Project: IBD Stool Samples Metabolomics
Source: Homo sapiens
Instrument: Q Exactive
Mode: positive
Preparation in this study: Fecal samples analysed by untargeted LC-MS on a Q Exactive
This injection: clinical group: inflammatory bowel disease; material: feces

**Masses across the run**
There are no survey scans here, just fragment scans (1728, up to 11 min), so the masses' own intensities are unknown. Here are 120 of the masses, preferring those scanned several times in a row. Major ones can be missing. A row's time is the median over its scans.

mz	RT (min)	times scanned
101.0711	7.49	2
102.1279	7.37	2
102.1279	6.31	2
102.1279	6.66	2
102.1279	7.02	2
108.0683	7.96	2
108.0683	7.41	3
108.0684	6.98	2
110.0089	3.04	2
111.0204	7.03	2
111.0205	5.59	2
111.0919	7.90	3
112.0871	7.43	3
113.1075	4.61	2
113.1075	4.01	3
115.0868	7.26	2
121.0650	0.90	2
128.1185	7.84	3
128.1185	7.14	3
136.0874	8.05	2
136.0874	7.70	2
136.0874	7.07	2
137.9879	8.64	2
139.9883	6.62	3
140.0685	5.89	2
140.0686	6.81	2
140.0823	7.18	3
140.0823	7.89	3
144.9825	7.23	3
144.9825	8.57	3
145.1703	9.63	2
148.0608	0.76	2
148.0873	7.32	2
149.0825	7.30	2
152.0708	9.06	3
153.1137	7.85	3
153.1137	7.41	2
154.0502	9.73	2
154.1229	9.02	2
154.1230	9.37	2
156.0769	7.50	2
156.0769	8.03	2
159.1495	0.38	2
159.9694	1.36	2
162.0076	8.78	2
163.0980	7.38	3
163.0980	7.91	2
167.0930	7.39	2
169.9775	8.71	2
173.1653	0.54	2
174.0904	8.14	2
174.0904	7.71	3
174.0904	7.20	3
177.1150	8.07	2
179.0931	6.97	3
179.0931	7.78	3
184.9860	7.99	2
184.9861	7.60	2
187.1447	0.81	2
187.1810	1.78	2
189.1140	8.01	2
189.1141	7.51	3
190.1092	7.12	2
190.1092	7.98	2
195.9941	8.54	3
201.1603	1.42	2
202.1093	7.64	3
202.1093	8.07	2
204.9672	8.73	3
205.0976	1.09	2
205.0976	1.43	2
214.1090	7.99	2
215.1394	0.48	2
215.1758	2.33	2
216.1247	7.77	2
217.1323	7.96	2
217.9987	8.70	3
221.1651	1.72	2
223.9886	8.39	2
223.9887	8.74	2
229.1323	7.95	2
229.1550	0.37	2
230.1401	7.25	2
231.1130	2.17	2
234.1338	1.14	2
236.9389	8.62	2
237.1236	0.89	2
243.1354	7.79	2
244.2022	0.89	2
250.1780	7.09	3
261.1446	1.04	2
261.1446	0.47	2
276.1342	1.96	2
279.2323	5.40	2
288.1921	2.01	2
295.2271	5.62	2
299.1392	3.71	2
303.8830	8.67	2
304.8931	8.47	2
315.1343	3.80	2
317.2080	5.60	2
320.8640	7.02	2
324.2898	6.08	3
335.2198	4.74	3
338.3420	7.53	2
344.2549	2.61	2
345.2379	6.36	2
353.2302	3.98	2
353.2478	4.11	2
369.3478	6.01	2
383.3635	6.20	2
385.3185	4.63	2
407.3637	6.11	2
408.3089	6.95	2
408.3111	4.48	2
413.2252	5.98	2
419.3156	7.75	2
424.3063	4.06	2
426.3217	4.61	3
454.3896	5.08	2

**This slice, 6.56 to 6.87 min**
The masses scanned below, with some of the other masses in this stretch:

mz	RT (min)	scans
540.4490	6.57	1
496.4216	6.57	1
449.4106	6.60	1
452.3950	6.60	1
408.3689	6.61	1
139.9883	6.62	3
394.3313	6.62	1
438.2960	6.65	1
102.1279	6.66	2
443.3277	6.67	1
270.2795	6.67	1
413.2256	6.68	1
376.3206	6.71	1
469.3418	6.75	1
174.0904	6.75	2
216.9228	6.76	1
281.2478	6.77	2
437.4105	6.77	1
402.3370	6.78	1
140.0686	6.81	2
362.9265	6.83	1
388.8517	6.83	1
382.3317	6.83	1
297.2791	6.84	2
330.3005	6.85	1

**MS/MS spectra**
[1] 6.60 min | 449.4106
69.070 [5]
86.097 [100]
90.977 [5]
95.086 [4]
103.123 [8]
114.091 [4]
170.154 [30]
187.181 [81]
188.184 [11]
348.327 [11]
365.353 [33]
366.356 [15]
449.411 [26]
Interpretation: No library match. Tentative formulas, best first: C28H53N2O2+ 0.77. Under C28H53N2O2+: peaks explained: 365.353 C23H45N2O+, 348.327 C23H42NO+, 187.181 C10H23N2O+, 170.154 C10H20NO+, 114.091 C6H12NO+, 103.123 C5H15N2+, 95.086 C7H11+, 86.097 C5H12N+, 69.070 C5H9+.

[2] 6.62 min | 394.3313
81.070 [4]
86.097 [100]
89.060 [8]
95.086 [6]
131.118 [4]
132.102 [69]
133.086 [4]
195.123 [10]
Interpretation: [M+H]+ of FA 18:2 amide of leucine, C24H43NO3; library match, given at the level the spectrum supports.
Peak assignments:
- 132.102 = C6H14NO2+
- 95.086 = C7H11+
- 86.097 = C5H12N+
- 81.070 = C6H9+

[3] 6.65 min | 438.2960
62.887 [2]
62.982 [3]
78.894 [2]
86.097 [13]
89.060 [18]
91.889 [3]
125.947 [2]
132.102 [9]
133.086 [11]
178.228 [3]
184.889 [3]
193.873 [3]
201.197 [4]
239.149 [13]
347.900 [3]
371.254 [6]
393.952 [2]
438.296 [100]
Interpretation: Elutes with scan 2, and the two masses fit one molecule, C24H43NO3, as [M+H]+ there and [M+2Na-H]+ here. Going by this scan only: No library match. No confident formula. Small ions: 133.086 C6H13O3+, 132.102 C6H14NO2+, 89.060 C4H9O2+, 86.097 C5H12N+. Often a marker: 133.086 (polyethylene glycol unit), 89.060 (polyethylene glycol unit), 86.097 (leucine or isoleucine immonium); isomers are possible.

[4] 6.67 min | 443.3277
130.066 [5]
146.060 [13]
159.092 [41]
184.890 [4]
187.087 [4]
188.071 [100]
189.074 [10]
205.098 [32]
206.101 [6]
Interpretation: C16:0 N-Acyl Tryptophan, C27H42N2O3, [M+H]+, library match (level 2). SMILES CCCCCCCCCCCCCCCC(=O)NC(Cc1c[nH]c2ccccc12)C(=O)O Branching and double-bond position are not determined by this spectrum.
Peak assignments:
- 205.098 = C11H13N2O2+
- 188.071 = C11H10NO2+
- 187.087 = C11H11N2O+
- 159.092 = C10H11N2+
- 146.060 = C9H8NO+
- 130.066 = C9H8N+

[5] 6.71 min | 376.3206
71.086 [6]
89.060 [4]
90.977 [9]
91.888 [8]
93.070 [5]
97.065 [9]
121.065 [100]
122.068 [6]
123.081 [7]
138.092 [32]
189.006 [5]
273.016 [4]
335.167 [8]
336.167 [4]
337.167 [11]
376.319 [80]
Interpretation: Level 3: C24H41NO2 | [M+H]+ | CCCCCCCCCCCCCCCC(=O)NCCc1ccc(O)cc1 or isomer Branching and double-bond position are not determined by this spectrum.
Peak assignments:
- 376.319 = precursor
- 138.092 = C8H12NO+
- 121.065 = C8H9O+
- 71.086 = C5H11+

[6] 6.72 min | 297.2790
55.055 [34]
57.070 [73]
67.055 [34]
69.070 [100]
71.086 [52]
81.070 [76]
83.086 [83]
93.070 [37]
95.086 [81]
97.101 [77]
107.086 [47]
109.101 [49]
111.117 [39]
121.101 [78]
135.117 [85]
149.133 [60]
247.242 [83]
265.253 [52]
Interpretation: Composition C19H37O2+; not identified further. Class: Fatty Acyls.
Peak assignments:
- 265.253 = C18H33O+ (loss of CH4O)
- 247.242 = C18H31+
- 149.133 = C11H17+
- 135.117 = C10H15+
- 121.101 = C9H13+
- 111.117 = C8H15+ (loss of C11H22O2)
- 109.101 = C8H13+ (loss of C11H24O2)
- 107.086 = C8H11+
- 97.101 = C7H13+
- 95.086 = C7H11+
- 93.070 = C7H9+
- 83.086 = C6H11+
- 81.070 = C6H9+
- 71.086 = C5H11+
- 69.070 = C5H9+
- 67.055 = C5H7+
- 57.070 = C4H9+
- 55.055 = C4H7+

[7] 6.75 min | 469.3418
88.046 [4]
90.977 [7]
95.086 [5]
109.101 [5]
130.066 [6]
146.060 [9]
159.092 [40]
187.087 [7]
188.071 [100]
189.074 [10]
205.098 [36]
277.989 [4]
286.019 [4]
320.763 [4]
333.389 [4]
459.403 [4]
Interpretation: A weak lead: FA 18:1 amide of tryptophan, C29H44N2O3, [M+H]+.
Peak assignments:
- 205.098 = C11H13N2O2+
- 188.071 = C11H10NO2+
- 187.087 = C11H11N2O+
- 159.092 = C10H11N2+
- 146.060 = C9H8NO+
- 130.066 = C9H8N+
- 109.101 = C8H13+
- 95.086 = C7H11+

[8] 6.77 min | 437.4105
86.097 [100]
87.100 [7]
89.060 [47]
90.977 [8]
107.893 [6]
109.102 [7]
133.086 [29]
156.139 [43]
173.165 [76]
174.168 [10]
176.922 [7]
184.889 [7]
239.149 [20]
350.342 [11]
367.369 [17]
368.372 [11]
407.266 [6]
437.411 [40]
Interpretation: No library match. No confident formula. Small ions: 173.165 C9H21N2O+, 156.139 C9H18NO+, 133.086 C6H13O3+, 109.102 C8H13+, 89.060 C4H9O2+, 86.097 C5H12N+. Often a marker: 133.086 (polyethylene glycol unit), 89.060 (polyethylene glycol unit), 86.097 (leucine or isoleucine immonium); isomers are possible.

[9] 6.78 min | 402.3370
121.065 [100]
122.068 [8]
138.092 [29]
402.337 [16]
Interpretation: Ion C26H44NO2+, likely [M+H]+ of C26H43NO2; structure open.
Peak assignments:
- 402.337 = precursor
- 138.092 = C8H12NO+
- 121.065 = C8H9O+

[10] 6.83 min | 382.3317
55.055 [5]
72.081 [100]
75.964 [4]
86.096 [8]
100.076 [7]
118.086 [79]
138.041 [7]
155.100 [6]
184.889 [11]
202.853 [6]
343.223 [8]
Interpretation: Composition C23H44NO3+; not identified further.
Peak assignments:
- 118.086 = C5H12NO2+
- 100.076 = C5H10NO+
- 86.096 = C5H12N+
- 72.081 = C4H10N+
- 55.055 = C4H7+

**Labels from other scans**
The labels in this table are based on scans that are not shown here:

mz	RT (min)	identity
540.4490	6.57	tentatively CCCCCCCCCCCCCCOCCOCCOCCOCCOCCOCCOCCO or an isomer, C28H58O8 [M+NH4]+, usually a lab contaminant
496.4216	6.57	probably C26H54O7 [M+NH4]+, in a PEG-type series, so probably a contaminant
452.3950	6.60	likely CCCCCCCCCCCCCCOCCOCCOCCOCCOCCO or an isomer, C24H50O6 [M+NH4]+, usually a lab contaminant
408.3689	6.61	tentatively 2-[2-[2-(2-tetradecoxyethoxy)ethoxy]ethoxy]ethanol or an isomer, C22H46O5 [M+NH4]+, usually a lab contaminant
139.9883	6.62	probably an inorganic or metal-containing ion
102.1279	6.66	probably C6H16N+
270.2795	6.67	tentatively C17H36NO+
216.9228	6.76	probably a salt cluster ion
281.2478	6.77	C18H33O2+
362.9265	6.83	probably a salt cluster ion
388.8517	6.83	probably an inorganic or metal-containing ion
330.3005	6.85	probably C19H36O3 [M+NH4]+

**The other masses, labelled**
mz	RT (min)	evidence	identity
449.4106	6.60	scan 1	unknown
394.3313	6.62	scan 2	putatively FA 18:2 amide of leucine, C24H43NO3 [M+H]+
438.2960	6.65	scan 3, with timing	probably [M+2Na-H]+ of the molecule that gives 394.3313 (putatively FA 18:2 amide of leucine)
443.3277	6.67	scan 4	putatively C16:0 N-Acyl Tryptophan or an isomer, C27H42N2O3 [M+H]+
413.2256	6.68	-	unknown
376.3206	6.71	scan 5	tentatively CCCCCCCCCCCCCCCC(=O)NCCc1ccc(O)cc1 or an isomer, C24H41NO2 [M+H]+
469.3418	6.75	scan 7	tentatively FA 18:1 amide of tryptophan, C29H44N2O3 [M+H]+
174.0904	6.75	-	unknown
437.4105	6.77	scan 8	unknown
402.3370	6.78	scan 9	probably C26H43NO2 [M+H]+
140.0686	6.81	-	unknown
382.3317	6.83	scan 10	C23H44NO3+
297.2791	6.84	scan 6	C19H37O2+

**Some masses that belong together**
- At 6.62 min, 2 masses probably come from one molecule, putatively FA 18:2 amide of leucine (C24H43NO3): 394.3313 [M+H]+ and 438.2960 [M+2Na-H]+.